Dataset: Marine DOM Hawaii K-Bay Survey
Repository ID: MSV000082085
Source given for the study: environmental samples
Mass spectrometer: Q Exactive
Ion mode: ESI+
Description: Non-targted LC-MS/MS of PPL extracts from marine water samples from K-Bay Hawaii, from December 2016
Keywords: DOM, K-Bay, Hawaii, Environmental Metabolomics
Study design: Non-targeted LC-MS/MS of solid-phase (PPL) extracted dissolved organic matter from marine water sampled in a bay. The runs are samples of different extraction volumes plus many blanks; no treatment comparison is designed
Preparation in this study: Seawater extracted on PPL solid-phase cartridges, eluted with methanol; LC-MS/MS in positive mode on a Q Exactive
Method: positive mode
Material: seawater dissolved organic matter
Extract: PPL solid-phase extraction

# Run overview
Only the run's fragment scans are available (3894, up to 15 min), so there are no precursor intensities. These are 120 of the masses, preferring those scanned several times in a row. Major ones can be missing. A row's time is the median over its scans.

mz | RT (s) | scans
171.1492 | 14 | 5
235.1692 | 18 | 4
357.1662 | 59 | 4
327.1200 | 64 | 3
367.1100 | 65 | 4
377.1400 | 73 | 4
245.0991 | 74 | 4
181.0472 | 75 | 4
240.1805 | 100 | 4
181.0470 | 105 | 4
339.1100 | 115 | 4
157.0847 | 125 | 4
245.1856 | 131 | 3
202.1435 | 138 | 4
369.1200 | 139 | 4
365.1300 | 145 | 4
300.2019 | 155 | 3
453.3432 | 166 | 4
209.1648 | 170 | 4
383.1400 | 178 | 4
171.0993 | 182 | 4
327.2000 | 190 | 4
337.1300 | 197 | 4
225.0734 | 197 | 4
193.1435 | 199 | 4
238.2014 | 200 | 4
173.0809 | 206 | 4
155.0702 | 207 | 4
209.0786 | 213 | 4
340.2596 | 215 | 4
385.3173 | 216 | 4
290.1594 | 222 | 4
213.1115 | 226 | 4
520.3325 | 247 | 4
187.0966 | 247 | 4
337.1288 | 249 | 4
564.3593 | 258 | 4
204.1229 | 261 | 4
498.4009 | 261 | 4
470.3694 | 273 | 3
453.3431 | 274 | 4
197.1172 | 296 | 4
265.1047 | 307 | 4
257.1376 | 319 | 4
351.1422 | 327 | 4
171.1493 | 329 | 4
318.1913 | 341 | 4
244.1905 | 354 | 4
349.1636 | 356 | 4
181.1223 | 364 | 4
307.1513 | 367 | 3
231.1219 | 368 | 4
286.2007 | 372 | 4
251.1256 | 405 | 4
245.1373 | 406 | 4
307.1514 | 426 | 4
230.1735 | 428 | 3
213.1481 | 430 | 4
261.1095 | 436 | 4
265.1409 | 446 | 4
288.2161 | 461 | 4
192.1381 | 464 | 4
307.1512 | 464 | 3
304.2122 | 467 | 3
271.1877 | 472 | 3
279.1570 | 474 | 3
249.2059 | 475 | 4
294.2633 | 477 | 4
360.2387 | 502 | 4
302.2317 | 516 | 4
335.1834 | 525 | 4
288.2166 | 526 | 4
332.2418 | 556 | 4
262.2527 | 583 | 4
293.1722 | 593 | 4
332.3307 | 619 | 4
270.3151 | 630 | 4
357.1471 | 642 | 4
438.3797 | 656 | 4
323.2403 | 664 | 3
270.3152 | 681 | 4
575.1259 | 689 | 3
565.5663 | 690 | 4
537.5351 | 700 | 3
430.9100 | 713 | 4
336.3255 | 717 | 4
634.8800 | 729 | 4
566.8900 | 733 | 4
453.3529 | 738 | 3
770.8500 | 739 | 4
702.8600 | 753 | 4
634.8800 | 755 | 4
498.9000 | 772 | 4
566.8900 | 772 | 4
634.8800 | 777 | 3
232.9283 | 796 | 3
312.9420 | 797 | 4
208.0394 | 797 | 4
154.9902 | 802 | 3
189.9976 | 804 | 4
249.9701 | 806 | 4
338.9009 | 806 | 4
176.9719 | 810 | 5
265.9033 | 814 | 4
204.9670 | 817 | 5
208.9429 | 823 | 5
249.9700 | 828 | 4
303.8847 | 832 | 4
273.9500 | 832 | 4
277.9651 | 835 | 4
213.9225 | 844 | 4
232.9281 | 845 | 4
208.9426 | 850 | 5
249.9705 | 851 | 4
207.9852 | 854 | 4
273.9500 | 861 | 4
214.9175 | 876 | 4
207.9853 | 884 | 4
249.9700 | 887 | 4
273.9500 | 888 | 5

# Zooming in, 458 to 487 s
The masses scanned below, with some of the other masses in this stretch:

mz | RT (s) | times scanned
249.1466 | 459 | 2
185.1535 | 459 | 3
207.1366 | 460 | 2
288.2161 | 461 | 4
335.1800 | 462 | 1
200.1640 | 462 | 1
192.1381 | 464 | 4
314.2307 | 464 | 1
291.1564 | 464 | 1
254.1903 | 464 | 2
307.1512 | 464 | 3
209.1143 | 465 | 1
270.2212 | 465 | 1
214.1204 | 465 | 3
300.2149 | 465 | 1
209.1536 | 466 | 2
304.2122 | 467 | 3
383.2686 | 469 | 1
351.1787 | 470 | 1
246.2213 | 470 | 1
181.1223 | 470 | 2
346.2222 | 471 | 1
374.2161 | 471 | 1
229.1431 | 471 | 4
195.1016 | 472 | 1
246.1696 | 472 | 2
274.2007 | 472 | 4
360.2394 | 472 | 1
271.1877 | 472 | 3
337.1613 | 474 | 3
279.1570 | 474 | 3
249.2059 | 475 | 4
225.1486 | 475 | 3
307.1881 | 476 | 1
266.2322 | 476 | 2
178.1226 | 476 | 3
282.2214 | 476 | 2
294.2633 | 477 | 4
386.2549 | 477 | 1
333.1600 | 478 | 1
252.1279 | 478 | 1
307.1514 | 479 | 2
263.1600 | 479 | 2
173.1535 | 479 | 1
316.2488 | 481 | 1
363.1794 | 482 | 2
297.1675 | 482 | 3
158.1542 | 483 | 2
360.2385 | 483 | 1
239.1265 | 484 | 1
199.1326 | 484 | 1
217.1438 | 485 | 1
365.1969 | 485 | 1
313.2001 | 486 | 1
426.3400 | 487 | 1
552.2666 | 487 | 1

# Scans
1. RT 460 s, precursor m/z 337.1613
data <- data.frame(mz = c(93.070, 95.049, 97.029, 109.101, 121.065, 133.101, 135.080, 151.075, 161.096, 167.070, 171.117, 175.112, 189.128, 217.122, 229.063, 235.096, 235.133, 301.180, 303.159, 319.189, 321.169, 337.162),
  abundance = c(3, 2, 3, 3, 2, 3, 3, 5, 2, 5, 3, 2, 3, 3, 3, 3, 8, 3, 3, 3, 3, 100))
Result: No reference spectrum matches. No formula scored well. Small ions: 171.117 C13H15+, 133.101 C10H13+, 121.065 C8H9O+, 109.101 C8H13+, 97.029 C5H5O2+, 93.070 C7H9+.

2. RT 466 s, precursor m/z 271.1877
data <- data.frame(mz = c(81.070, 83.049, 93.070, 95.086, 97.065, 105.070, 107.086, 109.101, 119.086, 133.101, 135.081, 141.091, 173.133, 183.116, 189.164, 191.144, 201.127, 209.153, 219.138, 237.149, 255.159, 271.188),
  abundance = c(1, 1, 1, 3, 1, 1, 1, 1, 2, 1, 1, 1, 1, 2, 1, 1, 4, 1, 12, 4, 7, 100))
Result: The ion is C13H28NaO4+. Another ion of the same compound would help confirm this.

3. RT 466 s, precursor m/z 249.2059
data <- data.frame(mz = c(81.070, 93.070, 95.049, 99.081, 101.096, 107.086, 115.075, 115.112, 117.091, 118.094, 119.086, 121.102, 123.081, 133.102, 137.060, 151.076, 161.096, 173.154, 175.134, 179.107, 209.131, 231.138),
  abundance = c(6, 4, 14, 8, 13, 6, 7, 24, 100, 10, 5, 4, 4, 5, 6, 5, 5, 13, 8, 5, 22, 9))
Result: Likely formula C13H28O4 ([M+H]+, ion C13H29O4+).
Peaks:
- 175.134 = C9H19O3+ (loss of C4H10O)
- 173.154 = C10H21O2+ (loss of C3H8O2)
- 133.102 = C10H13+
- 123.081 = C8H11O+
- 121.102 = C9H13+
- 119.086 = C9H11+
- 117.091 = C6H13O2+
- 115.112 = C7H15O+
- 115.075 = C6H11O2+
- 107.086 = C8H11+
- 101.096 = C6H13O+
- 99.081 = C6H11O+
- 95.049 = C6H7O+
- 93.070 = C7H9+
- 81.070 = C6H9+

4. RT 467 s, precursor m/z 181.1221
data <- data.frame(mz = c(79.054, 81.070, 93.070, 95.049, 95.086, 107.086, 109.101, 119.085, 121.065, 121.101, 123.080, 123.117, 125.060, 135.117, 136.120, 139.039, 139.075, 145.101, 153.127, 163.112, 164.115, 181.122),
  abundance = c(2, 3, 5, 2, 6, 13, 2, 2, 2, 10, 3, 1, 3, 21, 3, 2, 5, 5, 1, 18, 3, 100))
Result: [M+H]+ of Dihydroactinidiolide (C11H16O2); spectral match. CC1(C)CCCC2(C)OC(=O)C=C12.
Peaks:
- 181.122 = C11H17O2+ (precursor)
- 163.112 = C11H15O+ (loss of H2O)
- 153.127 = C10H17O+ (loss of CO)
- 145.101 = C11H13+ (loss of 2 H2O)
- 139.075 = C8H11O2+ (loss of C3H6)
- 135.117 = C10H15+ (loss of CH2O2)
- 125.060 = C7H9O2+ (loss of C4H8)
- 123.080 = C8H11O+ (loss of C3H6O)
- 121.101 = C9H13+ (loss of C2H4O2)
- 121.065 = C8H9O+ (loss of C3H8O)
- 119.085 = C9H11+ (loss of C2H6O2)
- 109.101 = C8H13+ (loss of C3H4O2)
- 107.086 = C8H11+ (loss of C3H6O2)
- 95.086 = C7H11+ (loss of C4H6O2)
- 93.070 = C7H9+ (loss of C4H8O2)
- 81.070 = C6H9+
- 79.054 = C6H7+

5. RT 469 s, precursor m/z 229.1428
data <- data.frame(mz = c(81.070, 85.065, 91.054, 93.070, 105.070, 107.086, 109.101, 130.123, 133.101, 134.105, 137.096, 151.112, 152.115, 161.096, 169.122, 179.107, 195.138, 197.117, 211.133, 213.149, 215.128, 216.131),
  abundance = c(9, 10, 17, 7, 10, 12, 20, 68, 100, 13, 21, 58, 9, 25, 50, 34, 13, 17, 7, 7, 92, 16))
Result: Likely formula C12H20O4 ([M+H]+, ion C12H21O4+).
Peaks:
- 215.128 = C11H19O4+ (loss of CH2)
- 211.133 = C12H19O3+ (loss of H2O)
- 197.117 = C11H17O3+ (loss of CH4O)
- 179.107 = C11H15O2+
- 169.122 = C10H17O2+ (loss of C2H4O2)
- 161.096 = C11H13O+
- 151.112 = C10H15O+ (loss of C2H6O3)
- 137.096 = C9H13O+ (loss of C3H8O3)
- 133.101 = C10H13+
- 109.101 = C8H13+
- 107.086 = C8H11+
- 105.070 = C8H9+
- 93.070 = C7H9+
- 91.054 = C7H7+
- 85.065 = C5H9O+
- 81.070 = C6H9+

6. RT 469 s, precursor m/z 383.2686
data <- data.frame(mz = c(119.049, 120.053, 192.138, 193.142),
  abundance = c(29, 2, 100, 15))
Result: The ion is C24H35N2O2+. Likely class: Benzene and substituted derivatives.
Peaks:
- 192.138 = C12H18NO+
- 119.049 = C8H7O+

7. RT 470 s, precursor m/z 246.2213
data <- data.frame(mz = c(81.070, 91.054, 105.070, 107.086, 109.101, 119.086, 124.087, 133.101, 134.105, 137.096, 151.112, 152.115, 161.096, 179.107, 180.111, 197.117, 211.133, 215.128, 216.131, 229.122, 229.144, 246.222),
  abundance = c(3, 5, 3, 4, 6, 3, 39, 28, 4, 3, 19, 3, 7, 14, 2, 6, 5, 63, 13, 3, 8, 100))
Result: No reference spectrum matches. No formula scored well. Small ions: 133.101 C10H13+, 109.101 C8H13+, 107.086 C8H11+, 91.054 C7H7+.

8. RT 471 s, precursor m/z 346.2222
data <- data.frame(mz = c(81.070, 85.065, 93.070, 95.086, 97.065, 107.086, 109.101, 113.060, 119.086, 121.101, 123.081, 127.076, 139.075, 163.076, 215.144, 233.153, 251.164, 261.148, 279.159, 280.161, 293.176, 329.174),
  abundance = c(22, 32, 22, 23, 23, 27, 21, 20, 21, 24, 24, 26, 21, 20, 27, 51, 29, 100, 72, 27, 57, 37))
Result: Best ion formula, uncertain: C17H32NO6+.
Peaks:
- 293.176 = C17H25O4+ (loss of 2 H2O + NH3)
- 279.159 = C16H23O4+
- 261.148 = C16H21O3+
- 251.164 = C15H23O3+
- 233.153 = C15H21O2+
- 215.144 = C15H19O+
- 163.076 = C10H11O2+
- 139.075 = C8H11O2+
- 127.076 = C7H11O2+
- 123.081 = C8H11O+
- 121.101 = C9H13+
- 119.086 = C9H11+
- 113.060 = C6H9O2+
- 109.101 = C8H13+
- 107.086 = C8H11+
- 97.065 = C6H9O+
- 95.086 = C7H11+
- 93.070 = C7H9+
- 85.065 = C5H9O+
- 81.070 = C6H9+

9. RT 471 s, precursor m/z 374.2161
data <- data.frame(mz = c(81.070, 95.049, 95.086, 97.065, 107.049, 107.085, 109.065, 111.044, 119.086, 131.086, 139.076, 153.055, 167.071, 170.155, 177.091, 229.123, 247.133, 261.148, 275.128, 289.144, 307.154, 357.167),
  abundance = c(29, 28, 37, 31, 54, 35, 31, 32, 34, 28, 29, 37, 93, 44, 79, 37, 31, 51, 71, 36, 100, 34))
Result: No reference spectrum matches. Tentative formulas, best first: C18H32NO7+, score 0.50. Small ions: 170.155 C10H20NO+, 131.086 C10H11+, 119.086 C9H11+, 111.044 C6H7O2+, 109.065 C7H9O+, 107.085 C8H11+, 97.065 C6H9O+, 95.086 C7H11+, 95.049 C6H7O+, 81.070 C6H9+.

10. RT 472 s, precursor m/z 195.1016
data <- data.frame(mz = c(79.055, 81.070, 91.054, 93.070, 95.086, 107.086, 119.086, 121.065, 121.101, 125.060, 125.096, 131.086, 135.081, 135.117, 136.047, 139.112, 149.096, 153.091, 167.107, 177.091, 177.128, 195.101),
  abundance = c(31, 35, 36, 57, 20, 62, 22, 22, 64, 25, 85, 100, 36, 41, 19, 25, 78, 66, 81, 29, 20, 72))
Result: The ion is C11H15O3+.
Peaks:
- 195.101 = C11H15O3+ (precursor)
- 177.091 = C11H13O2+ (loss of H2O)
- 167.107 = C10H15O2+ (loss of CO)
- 153.091 = C9H13O2+ (loss of C2H2O)
- 149.096 = C10H13O+ (loss of CH2O2)
- 139.112 = C9H15O+ (loss of C2O2)
- 135.081 = C9H11O+ (loss of C2H4O2)
- 131.086 = C10H11+ (loss of CH2O2 + H2O)
- 125.096 = C8H13O+ (loss of C3H2O2)
- 125.060 = C7H9O2+ (loss of C4H6O)
- 121.101 = C9H13+ (loss of C2H2O3)
- 121.065 = C8H9O+ (loss of C3H6O2)
- 119.086 = C9H11+ (loss of C2H4O3)
- 107.086 = C8H11+ (loss of C3H4O3)
- 95.086 = C7H11+
- 93.070 = C7H9+
- 91.054 = C7H7+
- 81.070 = C6H9+
- 79.055 = C6H7+

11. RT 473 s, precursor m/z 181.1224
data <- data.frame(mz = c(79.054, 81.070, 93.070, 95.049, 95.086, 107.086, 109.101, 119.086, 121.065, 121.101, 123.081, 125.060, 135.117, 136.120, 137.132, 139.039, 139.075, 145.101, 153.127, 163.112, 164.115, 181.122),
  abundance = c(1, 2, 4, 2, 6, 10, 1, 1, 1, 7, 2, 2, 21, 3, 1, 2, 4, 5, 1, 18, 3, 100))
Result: C11H16O2, seen as [M+H]+. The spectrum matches Dihydroactinidiolide, CC1(C)CCCC2(C)OC(=O)C=C12 (MSI level 2).
Peaks:
- 181.122 = C11H17O2+ (precursor)
- 163.112 = C11H15O+ (loss of H2O)
- 153.127 = C10H17O+ (loss of CO)
- 145.101 = C11H13+ (loss of 2 H2O)
- 139.075 = C8H11O2+ (loss of C3H6)
- 137.132 = C10H17+ (loss of CO2)
- 135.117 = C10H15+ (loss of CH2O2)
- 125.060 = C7H9O2+ (loss of C4H8)
- 123.081 = C8H11O+ (loss of C3H6O)
- 121.101 = C9H13+ (loss of C2H4O2)
- 121.065 = C8H9O+ (loss of C3H8O)
- 119.086 = C9H11+ (loss of C2H6O2)
- 109.101 = C8H13+ (loss of C3H4O2)
- 107.086 = C8H11+ (loss of C3H6O2)
- 95.086 = C7H11+ (loss of C4H6O2)
- 93.070 = C7H9+ (loss of C4H8O2)
- 81.070 = C6H9+
- 79.054 = C6H7+

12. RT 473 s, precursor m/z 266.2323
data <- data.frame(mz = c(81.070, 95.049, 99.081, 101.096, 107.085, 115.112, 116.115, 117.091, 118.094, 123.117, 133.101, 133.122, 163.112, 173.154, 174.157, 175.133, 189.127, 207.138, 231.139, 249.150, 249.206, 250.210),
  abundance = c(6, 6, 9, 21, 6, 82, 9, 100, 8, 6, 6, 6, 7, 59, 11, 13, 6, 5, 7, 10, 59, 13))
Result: Elutes with scan 3, and together they fit one molecule, C13H28O4, as [M+H]+ there and [M+NH4]+ here. That would make the ion C13H32NO4+.
Possible structures for C13H28O4 [M+NH4]+ (probability):
- 3-[3-(3-butoxypropoxy)propoxy]propan-1-ol, CCCCOCCCOCCCOCCCO: 7%
- Tri(propylene glycol) butyl ether, CCCCOCC(C)OCC(C)OCC(C)O: 5%
- other: 88%
Peaks:
- 249.206 = C13H29O4+ (loss of NH3)
- 173.154 = C10H21O2+
- 133.122 = C7H17O2+
- 133.101 = C10H13+
- 123.117 = C9H15+
- 117.091 = C6H13O2+
- 115.112 = C7H15O+
- 107.085 = C8H11+
- 101.096 = C6H13O+
- 99.081 = C6H11O+
- 95.049 = C6H7O+
- 81.070 = C6H9+

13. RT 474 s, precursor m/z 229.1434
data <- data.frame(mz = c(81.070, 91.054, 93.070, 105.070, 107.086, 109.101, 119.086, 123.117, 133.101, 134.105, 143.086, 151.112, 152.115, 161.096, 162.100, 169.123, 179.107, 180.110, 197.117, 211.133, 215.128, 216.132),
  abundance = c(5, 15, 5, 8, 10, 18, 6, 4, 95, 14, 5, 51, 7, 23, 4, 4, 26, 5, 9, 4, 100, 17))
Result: Likely formula C12H20O4 ([M+H]+, ion C12H21O4+).
Peaks:
- 215.128 = C11H19O4+ (loss of CH2)
- 197.117 = C11H17O3+ (loss of CH4O)
- 179.107 = C11H15O2+
- 161.096 = C11H13O+
- 151.112 = C10H15O+ (loss of C2H6O3)
- 143.086 = C11H11+
- 133.101 = C10H13+
- 123.117 = C9H15+
- 119.086 = C9H11+
- 109.101 = C8H13+
- 107.086 = C8H11+
- 105.070 = C8H9+
- 93.070 = C7H9+
- 91.054 = C7H7+
- 81.070 = C6H9+

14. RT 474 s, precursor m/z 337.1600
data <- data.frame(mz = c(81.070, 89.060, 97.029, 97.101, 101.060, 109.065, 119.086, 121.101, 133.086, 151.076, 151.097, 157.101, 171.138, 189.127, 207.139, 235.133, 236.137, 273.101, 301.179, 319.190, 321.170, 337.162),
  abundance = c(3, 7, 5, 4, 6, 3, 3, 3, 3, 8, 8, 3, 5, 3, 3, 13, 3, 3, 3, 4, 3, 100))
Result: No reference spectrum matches. No formula scored well. Small ions: 157.101 C12H13+, 121.101 C9H13+, 119.086 C9H11+, 109.065 C7H9O+, 97.101 C7H13+, 89.060 C4H9O2+, 81.070 C6H9+.

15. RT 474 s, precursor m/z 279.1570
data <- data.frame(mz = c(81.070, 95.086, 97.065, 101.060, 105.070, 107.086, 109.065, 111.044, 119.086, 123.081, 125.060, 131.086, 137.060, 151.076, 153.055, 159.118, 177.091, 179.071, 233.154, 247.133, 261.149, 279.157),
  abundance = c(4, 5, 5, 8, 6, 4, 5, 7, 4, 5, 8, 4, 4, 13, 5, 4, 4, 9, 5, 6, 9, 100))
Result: The ion is C14H24NaO4+.
Peaks:
- 279.157 = C14H24NaO4+ (precursor)
- 177.091 = C11H13O2+
- 159.118 = C12H15+
- 153.055 = C8H9O3+
- 151.076 = C9H11O2+
- 137.060 = C8H9O2+
- 131.086 = C10H11+
- 125.060 = C7H9O2+
- 123.081 = C8H11O+
- 119.086 = C9H11+
- 111.044 = C6H7O2+
- 109.065 = C7H9O+
- 107.086 = C8H11+
- 105.070 = C8H9+
- 101.060 = C5H9O2+
- 97.065 = C6H9O+
- 95.086 = C7H11+
- 81.070 = C6H9+

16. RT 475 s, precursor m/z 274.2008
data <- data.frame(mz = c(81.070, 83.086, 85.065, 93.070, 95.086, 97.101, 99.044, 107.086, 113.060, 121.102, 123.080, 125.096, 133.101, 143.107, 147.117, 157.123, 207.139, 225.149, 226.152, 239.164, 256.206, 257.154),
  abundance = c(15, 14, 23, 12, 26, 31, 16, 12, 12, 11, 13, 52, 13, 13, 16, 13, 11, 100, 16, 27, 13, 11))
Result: Best ion formula, uncertain: C14H28NO4+.
Possible structures for C14H24O4 [M+NH4]+ (probability):
- dimethyl (E)-dodec-2-enedioate, COC(=O)C=CCCCCCCCCC(=O)OC: 12%
- other: 88%
Peaks:
- 239.164 = C14H23O3+ (loss of H2O + NH3)
- 225.149 = C13H21O3+
- 207.139 = C13H19O2+
- 157.123 = C9H17O2+
- 147.117 = C11H15+
- 143.107 = C8H15O2+
- 133.101 = C10H13+
- 125.096 = C8H13O+
- 123.080 = C8H11O+
- 121.102 = C9H13+
- 113.060 = C6H9O2+
- 107.086 = C8H11+
- 99.044 = C5H7O2+
- 97.101 = C7H13+
- 95.086 = C7H11+
- 93.070 = C7H9+
- 85.065 = C5H9O+
- 83.086 = C6H11+
- 81.070 = C6H9+

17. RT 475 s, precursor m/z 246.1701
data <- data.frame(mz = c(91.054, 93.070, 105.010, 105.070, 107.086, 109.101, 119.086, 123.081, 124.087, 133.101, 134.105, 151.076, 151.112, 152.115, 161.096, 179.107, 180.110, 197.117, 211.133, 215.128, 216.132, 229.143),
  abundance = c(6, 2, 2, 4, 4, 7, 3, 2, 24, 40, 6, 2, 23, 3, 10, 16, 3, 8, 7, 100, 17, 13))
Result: Likely formula C12H20O4 ([M+NH4]+, ion C12H24NO4+).
Possible structures for C12H20O4 [M+NH4]+ (probability):
- COC(=O)CCCCCCC1CCC(=O)O1 (in silico): 6%
- other: 94%
Peaks:
- 229.143 = C12H21O4+ (loss of NH3)
- 215.128 = C11H19O4+ (loss of CH5N)
- 211.133 = C12H19O3+ (loss of H2O + NH3)
- 197.117 = C11H17O3+
- 179.107 = C11H15O2+
- 161.096 = C11H13O+
- 151.112 = C10H15O+
- 133.101 = C10H13+
- 109.101 = C8H13+
- 107.086 = C8H11+
- 105.070 = C8H9+
- 91.054 = C7H7+

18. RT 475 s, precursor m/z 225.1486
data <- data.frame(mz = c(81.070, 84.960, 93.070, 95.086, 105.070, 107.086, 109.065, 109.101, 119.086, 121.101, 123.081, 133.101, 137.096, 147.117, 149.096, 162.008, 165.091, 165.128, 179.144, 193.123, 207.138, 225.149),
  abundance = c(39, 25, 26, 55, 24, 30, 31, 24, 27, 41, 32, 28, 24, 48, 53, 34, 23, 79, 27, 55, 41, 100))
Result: The ion is C13H21O3+.
Peaks:
- 225.149 = C13H21O3+ (precursor)
- 207.138 = C13H19O2+ (loss of H2O)
- 193.123 = C12H17O2+ (loss of CH4O)
- 179.144 = C12H19O+ (loss of CH2O2)
- 165.128 = C11H17O+ (loss of C2H4O2)
- 165.091 = C10H13O2+ (loss of C3H8O)
- 149.096 = C10H13O+ (loss of C3H8O2)
- 147.117 = C11H15+ (loss of C2H6O3)
- 137.096 = C9H13O+ (loss of C4H8O2)
- 133.101 = C10H13+ (loss of C3H8O3)
- 123.081 = C8H11O+
- 121.101 = C9H13+
- 119.086 = C9H11+
- 109.101 = C8H13+
- 109.065 = C7H9O+
- 107.086 = C8H11+
- 105.070 = C8H9+
- 95.086 = C7H11+
- 93.070 = C7H9+
- 81.070 = C6H9+

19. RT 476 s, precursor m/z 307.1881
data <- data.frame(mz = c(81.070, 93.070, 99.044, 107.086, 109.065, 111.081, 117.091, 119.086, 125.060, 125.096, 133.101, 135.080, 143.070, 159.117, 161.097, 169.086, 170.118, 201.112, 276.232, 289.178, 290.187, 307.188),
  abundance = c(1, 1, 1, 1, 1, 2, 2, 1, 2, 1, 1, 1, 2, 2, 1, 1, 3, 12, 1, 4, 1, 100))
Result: Best ion formula, uncertain: C16H28NaO4+.
Peaks:
- 307.188 = C16H28NaO4+ (precursor)
- 289.178 = C16H26NaO3+ (loss of H2O)
- 201.112 = C10H17O4+
- 169.086 = C9H13O3+
- 161.097 = C11H13O+
- 159.117 = C12H15+
- 143.070 = C7H11O3+
- 135.080 = C9H11O+
- 133.101 = C10H13+
- 125.096 = C8H13O+
- 125.060 = C7H9O2+
- 119.086 = C9H11+
- 117.091 = C6H13O2+
- 111.081 = C7H11O+
- 109.065 = C7H9O+
- 107.086 = C8H11+
- 99.044 = C5H7O2+
- 93.070 = C7H9+
- 81.070 = C6H9+

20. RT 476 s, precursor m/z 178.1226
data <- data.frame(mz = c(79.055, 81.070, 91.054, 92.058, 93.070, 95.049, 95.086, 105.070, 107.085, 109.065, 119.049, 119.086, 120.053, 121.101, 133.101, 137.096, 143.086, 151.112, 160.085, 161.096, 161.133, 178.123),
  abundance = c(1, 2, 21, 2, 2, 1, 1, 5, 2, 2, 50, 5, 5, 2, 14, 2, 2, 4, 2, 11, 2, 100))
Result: The ion is C11H16NO+.
Peaks:
- 178.123 = C11H16NO+ (precursor)
- 161.096 = C11H13O+ (loss of NH3)
- 151.112 = C10H15O+ (loss of HCN)
- 143.086 = C11H11+ (loss of H2O + NH3)
- 133.101 = C10H13+ (loss of CH3NO)
- 119.086 = C9H11+ (loss of C2H5NO)
- 119.049 = C8H7O+ (loss of C3H9N)
- 107.085 = C8H11+ (loss of C3H5NO)
- 105.070 = C8H9+ (loss of C3H7NO)
- 93.070 = C7H9+ (loss of C4H7NO)
- 91.054 = C7H7+ (loss of C4H9NO)

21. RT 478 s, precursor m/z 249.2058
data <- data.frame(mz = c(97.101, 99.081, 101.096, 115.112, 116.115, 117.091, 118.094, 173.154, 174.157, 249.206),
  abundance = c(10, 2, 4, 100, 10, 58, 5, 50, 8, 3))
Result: Likely formula C13H28O4 ([M+H]+, ion C13H29O4+).
Peaks:
- 249.206 = C13H29O4+ (precursor)
- 173.154 = C10H21O2+ (loss of C3H8O2)
- 117.091 = C6H13O2+
- 115.112 = C7H15O+
- 97.101 = C7H13+

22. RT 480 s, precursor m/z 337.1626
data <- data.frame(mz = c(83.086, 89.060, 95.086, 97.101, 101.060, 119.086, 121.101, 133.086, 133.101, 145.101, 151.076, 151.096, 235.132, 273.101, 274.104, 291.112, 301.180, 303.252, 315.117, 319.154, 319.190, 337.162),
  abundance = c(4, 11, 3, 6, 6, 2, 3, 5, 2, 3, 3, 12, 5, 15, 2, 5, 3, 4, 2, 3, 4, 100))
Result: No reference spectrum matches. No formula scored well. Small ions: 151.076 C9H11O2+, 145.101 C11H13+, 133.101 C10H13+, 121.101 C9H13+, 119.086 C9H11+, 97.101 C7H13+, 95.086 C7H11+, 89.060 C4H9O2+, 83.086 C6H11+.

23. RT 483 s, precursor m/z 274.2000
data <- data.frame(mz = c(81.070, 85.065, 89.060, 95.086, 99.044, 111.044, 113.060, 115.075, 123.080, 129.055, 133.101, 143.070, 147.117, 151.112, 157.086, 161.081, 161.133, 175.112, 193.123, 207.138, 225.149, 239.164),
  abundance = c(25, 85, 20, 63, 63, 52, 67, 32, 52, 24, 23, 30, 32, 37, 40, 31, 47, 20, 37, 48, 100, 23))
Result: Best ion formula, uncertain: C14H28NO4+. A better scan would help confirm this.
Peaks:
- 239.164 = C14H23O3+ (loss of H2O + NH3)
- 225.149 = C13H21O3+
- 207.138 = C13H19O2+
- 193.123 = C12H17O2+
- 175.112 = C12H15O+
- 161.133 = C12H17+
- 161.081 = C7H13O4+
- 157.086 = C8H13O3+
- 147.117 = C11H15+
- 143.070 = C7H11O3+
- 133.101 = C10H13+
- 129.055 = C6H9O3+
- 123.080 = C8H11O+
- 115.075 = C6H11O2+
- 113.060 = C6H9O2+
- 111.044 = C6H7O2+
- 99.044 = C5H7O2+
- 95.086 = C7H11+
- 85.065 = C5H9O+
- 81.070 = C6H9+

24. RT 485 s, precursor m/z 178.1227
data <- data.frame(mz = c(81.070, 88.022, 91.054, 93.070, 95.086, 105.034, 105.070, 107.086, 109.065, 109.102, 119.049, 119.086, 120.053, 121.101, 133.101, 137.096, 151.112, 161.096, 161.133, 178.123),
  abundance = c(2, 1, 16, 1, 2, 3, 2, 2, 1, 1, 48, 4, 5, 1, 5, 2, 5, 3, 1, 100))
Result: The ion is C11H16NO+.
Peaks:
- 178.123 = C11H16NO+ (precursor)
- 161.096 = C11H13O+ (loss of NH3)
- 151.112 = C10H15O+ (loss of HCN)
- 133.101 = C10H13+ (loss of CH3NO)
- 119.086 = C9H11+ (loss of C2H5NO)
- 119.049 = C8H7O+ (loss of C3H9N)
- 107.086 = C8H11+ (loss of C3H5NO)
- 105.070 = C8H9+ (loss of C3H7NO)
- 105.034 = C7H5O+ (loss of C4H11N)
- 91.054 = C7H7+ (loss of C4H9NO)

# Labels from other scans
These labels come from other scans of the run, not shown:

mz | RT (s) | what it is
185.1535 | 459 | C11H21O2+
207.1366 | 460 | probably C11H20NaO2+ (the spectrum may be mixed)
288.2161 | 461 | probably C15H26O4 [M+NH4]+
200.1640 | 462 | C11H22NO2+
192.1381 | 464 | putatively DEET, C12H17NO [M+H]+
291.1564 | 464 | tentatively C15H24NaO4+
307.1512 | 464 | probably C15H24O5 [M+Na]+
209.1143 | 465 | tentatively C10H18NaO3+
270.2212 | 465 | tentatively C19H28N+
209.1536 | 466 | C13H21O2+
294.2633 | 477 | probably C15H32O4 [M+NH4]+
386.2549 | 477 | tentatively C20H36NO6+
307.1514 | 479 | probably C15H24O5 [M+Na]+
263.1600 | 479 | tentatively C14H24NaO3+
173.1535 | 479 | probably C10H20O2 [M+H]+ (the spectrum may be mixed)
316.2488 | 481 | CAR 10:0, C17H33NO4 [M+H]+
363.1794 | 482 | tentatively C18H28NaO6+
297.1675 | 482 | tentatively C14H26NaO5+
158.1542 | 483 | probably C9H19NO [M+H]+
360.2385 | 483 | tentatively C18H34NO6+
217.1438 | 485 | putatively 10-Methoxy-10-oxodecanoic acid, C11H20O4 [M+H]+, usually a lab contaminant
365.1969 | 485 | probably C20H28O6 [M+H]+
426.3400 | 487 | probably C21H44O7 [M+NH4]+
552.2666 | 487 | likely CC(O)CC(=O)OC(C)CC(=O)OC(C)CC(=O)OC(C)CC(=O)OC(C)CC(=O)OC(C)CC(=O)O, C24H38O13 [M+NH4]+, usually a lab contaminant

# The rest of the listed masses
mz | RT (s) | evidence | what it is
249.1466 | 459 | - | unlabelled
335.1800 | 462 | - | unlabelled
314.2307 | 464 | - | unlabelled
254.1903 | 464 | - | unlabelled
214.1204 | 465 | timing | probably [M+Na]+ of the molecule that gives 192.1381 (putatively DEET)
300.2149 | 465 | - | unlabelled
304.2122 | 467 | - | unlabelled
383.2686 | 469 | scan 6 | C24H35N2O2+
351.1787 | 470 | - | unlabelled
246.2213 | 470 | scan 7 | unlabelled
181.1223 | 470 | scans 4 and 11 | putatively Dihydroactinidiolide, C11H16O2 [M+H]+
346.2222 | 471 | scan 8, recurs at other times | tentatively C17H32NO6+ (perhaps background, or a peak's tail)
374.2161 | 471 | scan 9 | unlabelled
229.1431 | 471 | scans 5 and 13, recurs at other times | probably C12H20O4 [M+H]+ (perhaps background, or a peak's tail)
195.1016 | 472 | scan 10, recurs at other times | C11H15O3+ (perhaps background, or a peak's tail)
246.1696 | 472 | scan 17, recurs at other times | probably C12H20O4 [M+NH4]+ (perhaps background, or a peak's tail)
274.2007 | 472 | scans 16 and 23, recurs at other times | tentatively C14H28NO4+ (perhaps background, or a peak's tail)
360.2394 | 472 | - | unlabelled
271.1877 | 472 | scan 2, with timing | probably [M+Na]+ of the molecule that gives 249.2059 (C13H28O4)
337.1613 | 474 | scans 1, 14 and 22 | unlabelled
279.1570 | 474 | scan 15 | C14H24NaO4+
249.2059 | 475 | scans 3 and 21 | probably C13H28O4 [M+H]+
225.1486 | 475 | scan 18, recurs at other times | C13H21O3+ (perhaps background, or a peak's tail)
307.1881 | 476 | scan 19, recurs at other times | tentatively C16H28NaO4+ (perhaps background, or a peak's tail)
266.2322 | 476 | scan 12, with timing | probably [M+NH4]+ of the molecule that gives 249.2059 (C13H28O4)
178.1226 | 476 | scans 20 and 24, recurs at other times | C11H16NO+ (perhaps background, or a peak's tail)
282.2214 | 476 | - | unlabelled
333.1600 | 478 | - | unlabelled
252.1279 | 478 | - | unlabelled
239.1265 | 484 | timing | probably [M+Na]+ of the molecule that gives 217.1438 (putatively 10-Methoxy-10-oxodecanoic acid), usually a lab contaminant
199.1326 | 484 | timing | probably [M+H-H2O]+ of the molecule that gives 217.1438 (putatively 10-Methoxy-10-oxodecanoic acid), usually a lab contaminant
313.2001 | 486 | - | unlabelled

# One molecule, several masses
- At 464 s, 2 masses probably come from one molecule, putatively DEET (C12H17NO): 192.1381 [M+H]+ and 214.1204 [M+Na]+.
- At 475 s, 3 masses probably come from one molecule, C13H28O4: 249.2059 [M+H]+, 271.1877 [M+Na]+ and 266.2322 [M+NH4]+.
- At 485 s, 3 masses probably come from one molecule, putatively 10-Methoxy-10-oxodecanoic acid (C11H20O4), usually a lab contaminant: 217.1438 [M+H]+, 239.1265 [M+Na]+ and 199.1326 [M+H-H2O]+.